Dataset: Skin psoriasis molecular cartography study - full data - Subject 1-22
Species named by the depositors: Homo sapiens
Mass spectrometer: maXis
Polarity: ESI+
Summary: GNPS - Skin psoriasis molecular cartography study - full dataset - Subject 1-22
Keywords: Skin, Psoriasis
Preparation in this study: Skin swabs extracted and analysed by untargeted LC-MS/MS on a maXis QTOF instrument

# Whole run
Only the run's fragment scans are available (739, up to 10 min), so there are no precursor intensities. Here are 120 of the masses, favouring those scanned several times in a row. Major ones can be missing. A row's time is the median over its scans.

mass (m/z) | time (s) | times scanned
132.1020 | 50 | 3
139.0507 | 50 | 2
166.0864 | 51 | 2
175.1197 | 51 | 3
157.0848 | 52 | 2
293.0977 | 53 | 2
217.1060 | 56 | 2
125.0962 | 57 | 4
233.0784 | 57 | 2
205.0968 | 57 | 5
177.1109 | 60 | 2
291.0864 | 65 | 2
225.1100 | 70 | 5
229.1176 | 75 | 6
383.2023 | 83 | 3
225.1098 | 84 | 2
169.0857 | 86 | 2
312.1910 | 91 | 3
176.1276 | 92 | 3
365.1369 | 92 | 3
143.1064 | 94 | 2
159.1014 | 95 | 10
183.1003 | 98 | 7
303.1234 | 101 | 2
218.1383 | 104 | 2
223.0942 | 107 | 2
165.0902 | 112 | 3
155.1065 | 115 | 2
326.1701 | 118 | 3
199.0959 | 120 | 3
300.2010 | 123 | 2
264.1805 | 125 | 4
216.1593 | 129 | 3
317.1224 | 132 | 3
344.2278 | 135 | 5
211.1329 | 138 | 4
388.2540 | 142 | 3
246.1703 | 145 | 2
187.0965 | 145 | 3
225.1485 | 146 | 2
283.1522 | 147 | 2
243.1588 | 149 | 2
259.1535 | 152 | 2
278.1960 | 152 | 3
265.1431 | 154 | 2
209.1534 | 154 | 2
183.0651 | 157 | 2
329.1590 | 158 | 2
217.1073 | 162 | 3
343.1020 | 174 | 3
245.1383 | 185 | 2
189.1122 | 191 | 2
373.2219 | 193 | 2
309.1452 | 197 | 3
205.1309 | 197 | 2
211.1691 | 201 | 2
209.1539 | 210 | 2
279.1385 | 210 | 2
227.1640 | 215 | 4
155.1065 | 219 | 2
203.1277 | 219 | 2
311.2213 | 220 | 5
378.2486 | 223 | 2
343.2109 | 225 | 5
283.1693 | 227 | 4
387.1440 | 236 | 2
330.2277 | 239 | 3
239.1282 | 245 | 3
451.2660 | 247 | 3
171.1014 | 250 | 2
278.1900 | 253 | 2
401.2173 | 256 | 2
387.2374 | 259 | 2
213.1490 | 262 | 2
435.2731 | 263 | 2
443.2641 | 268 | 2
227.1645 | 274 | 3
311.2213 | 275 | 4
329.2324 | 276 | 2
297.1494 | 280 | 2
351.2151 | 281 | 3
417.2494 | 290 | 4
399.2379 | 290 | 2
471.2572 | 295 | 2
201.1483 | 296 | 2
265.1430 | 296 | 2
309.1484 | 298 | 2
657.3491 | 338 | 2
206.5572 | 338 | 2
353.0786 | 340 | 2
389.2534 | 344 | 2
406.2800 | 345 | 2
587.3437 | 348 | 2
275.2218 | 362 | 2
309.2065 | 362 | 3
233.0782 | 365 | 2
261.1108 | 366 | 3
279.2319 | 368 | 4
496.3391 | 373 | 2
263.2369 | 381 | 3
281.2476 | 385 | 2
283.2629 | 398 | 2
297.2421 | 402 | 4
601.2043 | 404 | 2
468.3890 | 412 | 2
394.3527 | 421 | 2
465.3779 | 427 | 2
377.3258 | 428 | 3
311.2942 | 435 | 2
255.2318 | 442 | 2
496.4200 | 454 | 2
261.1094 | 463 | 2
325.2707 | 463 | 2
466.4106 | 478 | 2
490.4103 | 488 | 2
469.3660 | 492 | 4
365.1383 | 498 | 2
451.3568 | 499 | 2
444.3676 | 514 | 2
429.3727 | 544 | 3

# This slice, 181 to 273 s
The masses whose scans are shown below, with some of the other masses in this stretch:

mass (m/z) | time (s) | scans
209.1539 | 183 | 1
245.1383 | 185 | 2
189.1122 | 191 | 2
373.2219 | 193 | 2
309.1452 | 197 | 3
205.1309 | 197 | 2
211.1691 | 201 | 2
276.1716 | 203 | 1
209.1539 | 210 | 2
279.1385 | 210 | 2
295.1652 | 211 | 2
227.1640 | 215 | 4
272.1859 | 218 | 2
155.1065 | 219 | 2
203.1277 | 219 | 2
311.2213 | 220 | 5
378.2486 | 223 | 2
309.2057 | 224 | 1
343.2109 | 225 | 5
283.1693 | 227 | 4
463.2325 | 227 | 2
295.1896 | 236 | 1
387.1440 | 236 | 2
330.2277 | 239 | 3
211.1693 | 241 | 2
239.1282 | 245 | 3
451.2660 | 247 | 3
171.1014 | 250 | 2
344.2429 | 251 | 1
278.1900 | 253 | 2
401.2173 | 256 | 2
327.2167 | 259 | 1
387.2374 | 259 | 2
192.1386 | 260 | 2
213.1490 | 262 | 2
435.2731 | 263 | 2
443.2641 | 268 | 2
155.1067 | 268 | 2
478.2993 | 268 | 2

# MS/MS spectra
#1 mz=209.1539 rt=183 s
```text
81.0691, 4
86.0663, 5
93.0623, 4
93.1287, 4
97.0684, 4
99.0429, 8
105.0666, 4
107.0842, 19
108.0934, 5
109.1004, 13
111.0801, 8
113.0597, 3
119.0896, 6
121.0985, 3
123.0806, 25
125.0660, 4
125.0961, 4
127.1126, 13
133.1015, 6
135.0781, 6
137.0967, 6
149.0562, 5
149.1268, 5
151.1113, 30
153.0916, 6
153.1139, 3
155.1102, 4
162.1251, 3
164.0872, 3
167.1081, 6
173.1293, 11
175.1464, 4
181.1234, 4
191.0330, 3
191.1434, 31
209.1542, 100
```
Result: The ion is C13H21O2+. Confidence 1.00.
Peaks:
  m/z 209.1542 precursor
  m/z 191.1434 C13H19O+ (loss of H2O)
  m/z 181.1234 C11H17O2+ (loss of C2H4)
  m/z 153.0916 C9H13O2+ (loss of C4H8)
  m/z 151.1113 C10H15O+ (loss of C3H6O)
  m/z 137.0967 C9H13O+ (loss of C4H8O)
  m/z 133.1015 C10H13+ (loss of C3H8O2)
  m/z 127.1126 C8H15O+ (loss of C5H6O)
  m/z 125.0961 C8H13O+ (loss of C5H8O)
  m/z 123.0806 C8H11O+ (loss of C5H10O)
  m/z 113.0597 C6H9O2+ (loss of C7H12)
  m/z 111.0801 C7H11O+ (loss of C6H10O)
  m/z 109.1004 C8H13+
  m/z 107.0842 C8H11+
  m/z 99.0429 C5H7O2+
  m/z 81.0691 C6H9+

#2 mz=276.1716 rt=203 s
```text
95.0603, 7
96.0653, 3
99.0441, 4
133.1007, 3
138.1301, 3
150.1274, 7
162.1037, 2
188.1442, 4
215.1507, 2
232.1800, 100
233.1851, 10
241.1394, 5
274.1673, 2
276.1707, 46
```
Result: The ion is C15H22N3O2+. Confidence 0.95.
Peaks:
  m/z 276.1707 precursor
  m/z 232.1800 C14H22N3+ (loss of CO2)
  m/z 150.1274 C10H16N+
  m/z 99.0441 C5H7O2+
  m/z 95.0603 C5H7N2+
Possible structures for C15H21N3O2 [M+H]+ (probability):
  CCCCCc1cccn1C(Cc1cnc[nH]1)C(=O)O (in silico): 12%
  none of these: 88%

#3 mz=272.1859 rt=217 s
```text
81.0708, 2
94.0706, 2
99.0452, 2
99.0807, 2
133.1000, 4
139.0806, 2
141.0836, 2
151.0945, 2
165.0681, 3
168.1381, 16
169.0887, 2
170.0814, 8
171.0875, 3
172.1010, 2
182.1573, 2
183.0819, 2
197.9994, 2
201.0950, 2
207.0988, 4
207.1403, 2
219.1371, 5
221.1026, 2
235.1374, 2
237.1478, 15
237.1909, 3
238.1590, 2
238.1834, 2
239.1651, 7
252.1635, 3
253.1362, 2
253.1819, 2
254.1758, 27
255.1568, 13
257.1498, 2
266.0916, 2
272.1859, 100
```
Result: C14H26NO4+; most likely C14H25NO4 as [M+H]+. No structure assigned. Confidence 0.83.
Peaks:
  m/z 272.1859 precursor
  m/z 255.1568 C14H23O4+ (loss of NH3)
  m/z 254.1758 C14H24NO3+ (loss of H2O)
  m/z 237.1478 C14H21O3+ (loss of H2O + NH3)
  m/z 219.1371 C14H19O2+ (loss of 2 H2O + NH3)
  m/z 170.0814 C8H12NO3+
  m/z 168.1381 C10H18NO+
  m/z 133.1000 C10H13+
  m/z 99.0807 C6H11O+
  m/z 99.0452 C5H7O2+
  m/z 81.0708 C6H9+

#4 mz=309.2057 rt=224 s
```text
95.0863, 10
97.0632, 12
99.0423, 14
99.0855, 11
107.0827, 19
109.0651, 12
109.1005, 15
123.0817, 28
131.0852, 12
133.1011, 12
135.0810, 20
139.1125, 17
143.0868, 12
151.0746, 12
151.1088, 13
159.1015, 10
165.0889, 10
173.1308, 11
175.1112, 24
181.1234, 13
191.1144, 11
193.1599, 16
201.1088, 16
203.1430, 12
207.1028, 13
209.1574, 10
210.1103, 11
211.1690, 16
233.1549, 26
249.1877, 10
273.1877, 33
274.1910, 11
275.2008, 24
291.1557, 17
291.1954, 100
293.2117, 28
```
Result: The ion is C18H29O4+. Confidence 0.99.
Peaks:
  m/z 291.1954 C18H27O3+ (loss of H2O)
  m/z 233.1549 C15H21O2+ (loss of C3H8O2)
  m/z 211.1690 C13H23O2+ (loss of C5H6O2)
  m/z 207.1028 C12H15O3+
  m/z 203.1430 C14H19O+
  m/z 193.1599 C13H21O+
  m/z 181.1234 C11H17O2+
  m/z 175.1112 C12H15O+
  m/z 159.1015 C8H15O3+
  m/z 151.0746 C9H11O2+
  m/z 139.1125 C9H15O+
  m/z 135.0810 C9H11O+
  m/z 133.1011 C10H13+
  m/z 131.0852 C10H11+
  m/z 109.1005 C8H13+
  m/z 109.0651 C7H9O+
  m/z 95.0863 C7H11+

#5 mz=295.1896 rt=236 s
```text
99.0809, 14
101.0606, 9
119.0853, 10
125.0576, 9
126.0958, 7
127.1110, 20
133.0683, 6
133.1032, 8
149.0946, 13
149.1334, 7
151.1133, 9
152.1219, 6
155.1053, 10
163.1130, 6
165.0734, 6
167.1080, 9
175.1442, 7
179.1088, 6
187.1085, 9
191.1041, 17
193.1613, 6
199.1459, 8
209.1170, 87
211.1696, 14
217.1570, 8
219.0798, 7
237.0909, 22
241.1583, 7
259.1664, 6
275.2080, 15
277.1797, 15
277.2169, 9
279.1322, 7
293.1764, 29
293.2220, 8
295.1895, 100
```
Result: The ion is C17H27O4+. Confidence 0.96.
Peaks:
  m/z 295.1895 precursor
  m/z 277.1797 C17H25O3+ (loss of H2O)
  m/z 241.1583 C17H21O+ (loss of 3 H2O)
  m/z 217.1570 C15H21O+ (loss of C2H6O3)
  m/z 211.1696 C13H23O2+ (loss of C4H4O2)
  m/z 209.1170 C12H17O3+ (loss of C5H10O)
  m/z 155.1053 C9H15O2+
  m/z 149.1334 C11H17+
  m/z 127.1110 C8H15O+
  m/z 119.0853 C9H11+
  m/z 101.0606 C5H9O2+
  m/z 99.0809 C6H11O+

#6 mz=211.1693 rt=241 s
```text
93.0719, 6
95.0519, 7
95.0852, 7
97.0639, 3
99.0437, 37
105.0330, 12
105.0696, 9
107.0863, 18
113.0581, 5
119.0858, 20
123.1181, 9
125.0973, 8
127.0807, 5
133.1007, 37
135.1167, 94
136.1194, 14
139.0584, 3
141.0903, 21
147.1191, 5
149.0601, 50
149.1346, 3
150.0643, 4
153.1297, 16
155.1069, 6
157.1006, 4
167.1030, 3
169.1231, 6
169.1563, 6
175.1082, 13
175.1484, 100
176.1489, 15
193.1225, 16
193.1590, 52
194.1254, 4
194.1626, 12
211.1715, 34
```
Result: C13H23O2+; most likely C13H22O2 as [M+H]+. No structure assigned. Confidence 0.95.
Peaks:
  m/z 211.1715 precursor
  m/z 193.1590 C13H21O+ (loss of H2O)
  m/z 175.1484 C13H19+ (loss of 2 H2O)
  m/z 169.1231 C10H17O2+ (loss of C3H6)
  m/z 155.1069 C9H15O2+ (loss of C4H8)
  m/z 141.0903 C8H13O2+ (loss of C5H10)
  m/z 135.1167 C10H15+ (loss of C3H8O2)
  m/z 133.1007 C10H13+
  m/z 107.0863 C8H11+
  m/z 105.0696 C8H9+
  m/z 99.0437 C5H7O2+
  m/z 95.0852 C7H11+

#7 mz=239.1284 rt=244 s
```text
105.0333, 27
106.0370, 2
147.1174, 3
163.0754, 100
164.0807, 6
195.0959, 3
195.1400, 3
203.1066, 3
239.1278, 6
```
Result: C13H19O4+; most likely C13H18O4 as [M+H]+. No structure assigned. Confidence 0.97. Class: Benzene and substituted derivatives.
Peaks:
  m/z 239.1278 precursor
  m/z 163.0754 C10H11O2+ (loss of C3H8O2)
  m/z 105.0333 C7H5O+

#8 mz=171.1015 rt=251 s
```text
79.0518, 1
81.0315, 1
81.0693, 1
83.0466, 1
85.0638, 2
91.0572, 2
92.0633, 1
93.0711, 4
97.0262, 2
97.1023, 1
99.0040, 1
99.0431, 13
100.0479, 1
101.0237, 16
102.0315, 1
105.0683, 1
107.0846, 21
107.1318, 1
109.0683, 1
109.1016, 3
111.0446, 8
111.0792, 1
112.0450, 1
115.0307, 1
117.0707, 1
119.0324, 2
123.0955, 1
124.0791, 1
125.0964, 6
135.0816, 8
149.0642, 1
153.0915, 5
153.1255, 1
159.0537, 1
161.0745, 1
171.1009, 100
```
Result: The ion is C9H15O3+. May be an in-source fragment. Confidence 1.00.
Peaks:
  m/z 171.1009 precursor
  m/z 153.0915 C9H13O2+ (loss of H2O)
  m/z 135.0816 C9H11O+ (loss of 2 H2O)
  m/z 125.0964 C8H13O+ (loss of CH2O2)
  m/z 117.0707 C9H9+ (loss of 3 H2O)
  m/z 111.0792 C7H11O+ (loss of C2H4O2)
  m/z 111.0446 C6H7O2+ (loss of C3H8O)
  m/z 109.1016 C8H13+ (loss of CH2O3)
  m/z 107.0846 C8H11+ (loss of CH2O2 + H2O)
  m/z 101.0237 C4H5O3+ (loss of C5H10)
  m/z 99.0431 C5H7O2+ (loss of C4H8O)
  m/z 85.0638 C5H9O+ (loss of C4H6O2)
  m/z 81.0693 C6H9+ (loss of C3H6O3)

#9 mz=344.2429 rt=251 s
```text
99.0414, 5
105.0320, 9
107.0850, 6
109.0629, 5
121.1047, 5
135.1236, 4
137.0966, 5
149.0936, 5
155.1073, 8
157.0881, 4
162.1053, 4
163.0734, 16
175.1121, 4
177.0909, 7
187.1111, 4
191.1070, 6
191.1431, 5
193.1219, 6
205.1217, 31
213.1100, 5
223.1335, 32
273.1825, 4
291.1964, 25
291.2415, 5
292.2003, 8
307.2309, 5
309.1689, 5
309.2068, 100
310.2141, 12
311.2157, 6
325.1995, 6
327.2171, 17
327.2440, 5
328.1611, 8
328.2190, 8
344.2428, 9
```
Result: The ion is C18H34NO5+. Confidence 0.91.
Peaks:
  m/z 344.2428 precursor
  m/z 327.2171 C18H31O5+ (loss of NH3)
  m/z 310.2141 C18H30O4+•
  m/z 309.2068 C18H29O4+ (loss of H2O + NH3)
  m/z 291.1964 C18H27O3+ (loss of 2 H2O + NH3)
  m/z 187.1111 C13H15O+
  m/z 177.0909 C11H13O2+
  m/z 175.1121 C12H15O+
  m/z 155.1073 C9H15O2+
  m/z 137.0966 C9H13O+
  m/z 107.0850 C8H11+

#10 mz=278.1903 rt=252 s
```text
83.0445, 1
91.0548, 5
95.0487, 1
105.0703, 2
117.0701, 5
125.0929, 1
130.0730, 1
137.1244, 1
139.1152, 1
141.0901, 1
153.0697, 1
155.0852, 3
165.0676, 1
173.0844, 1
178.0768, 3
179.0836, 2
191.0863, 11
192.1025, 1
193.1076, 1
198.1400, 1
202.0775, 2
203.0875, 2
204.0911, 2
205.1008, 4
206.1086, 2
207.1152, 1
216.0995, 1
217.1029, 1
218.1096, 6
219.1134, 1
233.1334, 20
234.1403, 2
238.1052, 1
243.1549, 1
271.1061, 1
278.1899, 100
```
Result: The ion is C20H24N+. Confidence 1.00. Class: Dibenzocycloheptenes.
Peaks:
  m/z 278.1899 precursor
  m/z 233.1334 C18H17+ (loss of C2H7N)
  m/z 218.1096 C17H14+•
  m/z 207.1152 C16H15+ (loss of C4H9N)
  m/z 206.1086 C16H14+•
  m/z 205.1008 C16H13+ (loss of C4H11N)
  m/z 191.0863 C15H11+ (loss of C5H13N)
  m/z 178.0768 C14H10+•
  m/z 155.0852 C12H11+
  m/z 153.0697 C12H9+
  m/z 117.0701 C9H9+
  m/z 105.0703 C8H9+
  m/z 91.0548 C7H7+

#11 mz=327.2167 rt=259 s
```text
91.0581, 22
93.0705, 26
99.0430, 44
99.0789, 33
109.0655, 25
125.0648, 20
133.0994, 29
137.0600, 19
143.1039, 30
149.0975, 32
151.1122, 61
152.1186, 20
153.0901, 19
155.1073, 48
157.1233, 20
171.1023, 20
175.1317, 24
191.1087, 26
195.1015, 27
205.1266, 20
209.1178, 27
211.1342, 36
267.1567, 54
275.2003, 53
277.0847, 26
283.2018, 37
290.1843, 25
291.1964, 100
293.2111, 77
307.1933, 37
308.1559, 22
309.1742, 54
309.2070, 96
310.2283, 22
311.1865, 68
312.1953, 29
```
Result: Ion formula probably C18H31O5+. Confidence 0.87.
Peaks:
  m/z 311.1865 C17H27O5+ (loss of CH4)
  m/z 309.2070 C18H29O4+ (loss of H2O)
  m/z 291.1964 C18H27O3+ (loss of 2 H2O)
  m/z 267.1567 C15H23O4+ (loss of C3H8O)
  m/z 211.1342 C12H19O3+
  m/z 209.1178 C12H17O3+
  m/z 195.1015 C11H15O3+
  m/z 175.1317 C9H19O3+
  m/z 171.1023 C9H15O3+
  m/z 157.1233 C9H17O2+
  m/z 155.1073 C9H15O2+
  m/z 153.0901 C9H13O2+
  m/z 151.1122 C10H15O+
  m/z 137.0600 C8H9O2+
  m/z 109.0655 C7H9O+
  m/z 99.0430 C5H7O2+
  m/z 93.0705 C7H9+

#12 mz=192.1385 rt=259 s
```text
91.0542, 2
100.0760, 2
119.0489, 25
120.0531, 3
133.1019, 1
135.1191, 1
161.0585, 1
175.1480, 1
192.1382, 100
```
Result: The ion is C12H18NO+. Confidence 1.00. Class: Benzene and substituted derivatives.
Peaks:
  m/z 192.1382 precursor
  m/z 119.0489 C8H7O+ (loss of C4H11N)
  m/z 100.0760 C5H10NO+ (loss of C7H8)
  m/z 91.0542 C7H7+

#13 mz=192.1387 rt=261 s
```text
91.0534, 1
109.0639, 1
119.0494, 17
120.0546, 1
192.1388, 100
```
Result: The ion is C12H18NO+. Confidence 1.00. Class: Benzene and substituted derivatives.
Peaks:
  m/z 192.1388 precursor
  m/z 119.0494 C8H7O+ (loss of C4H11N)
  m/z 109.0639 C7H9O+ (loss of C5H9N)

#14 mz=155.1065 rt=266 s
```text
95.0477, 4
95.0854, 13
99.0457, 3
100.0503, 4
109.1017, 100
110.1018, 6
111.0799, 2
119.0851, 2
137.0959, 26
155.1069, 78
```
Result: The ion is C9H15O2+. Confidence 1.00.
Peaks:
  m/z 155.1069 precursor
  m/z 137.0959 C9H13O+ (loss of H2O)
  m/z 109.1017 C8H13+ (loss of CH2O2)
  m/z 95.0854 C7H11+ (loss of C2H4O2)

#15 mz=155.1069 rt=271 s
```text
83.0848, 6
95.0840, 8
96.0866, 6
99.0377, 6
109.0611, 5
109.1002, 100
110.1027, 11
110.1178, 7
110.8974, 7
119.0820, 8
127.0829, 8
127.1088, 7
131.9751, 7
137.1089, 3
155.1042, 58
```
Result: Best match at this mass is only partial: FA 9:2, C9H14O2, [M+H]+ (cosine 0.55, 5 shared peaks). Formula candidates: C9H15O2+ 0.59. If C9H15O2+: peaks explained: 109.1002 C8H13+, 83.0848 C6H11+.

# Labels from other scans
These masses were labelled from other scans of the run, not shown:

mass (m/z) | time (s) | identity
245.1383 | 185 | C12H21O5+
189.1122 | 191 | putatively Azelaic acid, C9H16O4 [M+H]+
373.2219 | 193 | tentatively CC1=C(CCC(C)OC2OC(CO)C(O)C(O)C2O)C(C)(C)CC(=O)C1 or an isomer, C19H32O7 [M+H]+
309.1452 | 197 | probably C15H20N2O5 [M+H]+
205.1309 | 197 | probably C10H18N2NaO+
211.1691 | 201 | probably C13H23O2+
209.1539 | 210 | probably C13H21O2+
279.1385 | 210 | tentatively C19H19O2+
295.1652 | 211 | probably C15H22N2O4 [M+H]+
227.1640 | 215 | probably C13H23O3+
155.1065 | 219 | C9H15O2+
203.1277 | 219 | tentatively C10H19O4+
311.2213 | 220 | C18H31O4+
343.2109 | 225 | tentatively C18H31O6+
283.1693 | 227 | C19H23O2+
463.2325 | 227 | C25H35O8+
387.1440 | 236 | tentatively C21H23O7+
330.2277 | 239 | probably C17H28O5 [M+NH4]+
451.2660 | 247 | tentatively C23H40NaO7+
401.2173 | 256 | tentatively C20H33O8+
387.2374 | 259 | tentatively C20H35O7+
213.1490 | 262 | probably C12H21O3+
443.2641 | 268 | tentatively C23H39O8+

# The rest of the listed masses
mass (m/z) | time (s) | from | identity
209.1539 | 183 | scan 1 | C13H21O2+
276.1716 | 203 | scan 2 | C15H22N3O2+
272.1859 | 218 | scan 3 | probably C14H25NO4 [M+H]+
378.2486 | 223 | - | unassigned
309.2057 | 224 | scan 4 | C18H29O4+
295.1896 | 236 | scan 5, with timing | probably [M+H-H2O]+ of the molecule that gives 330.2277 (C17H28O5)
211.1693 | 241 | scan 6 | probably C13H22O2 [M+H]+
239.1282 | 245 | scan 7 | probably C13H18O4 [M+H]+
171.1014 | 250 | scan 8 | C9H15O3+
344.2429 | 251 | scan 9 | C18H34NO5+
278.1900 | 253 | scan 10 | C20H24N+
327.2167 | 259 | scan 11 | tentatively C18H31O5+
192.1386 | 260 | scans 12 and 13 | C12H18NO+
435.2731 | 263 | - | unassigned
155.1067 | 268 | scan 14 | C9H15O2+
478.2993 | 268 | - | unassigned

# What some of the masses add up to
- At 239 s, 2 masses probably come from one molecule, C17H28O5: 330.2277 [M+NH4]+ and 295.1896 [M+H-H2O]+.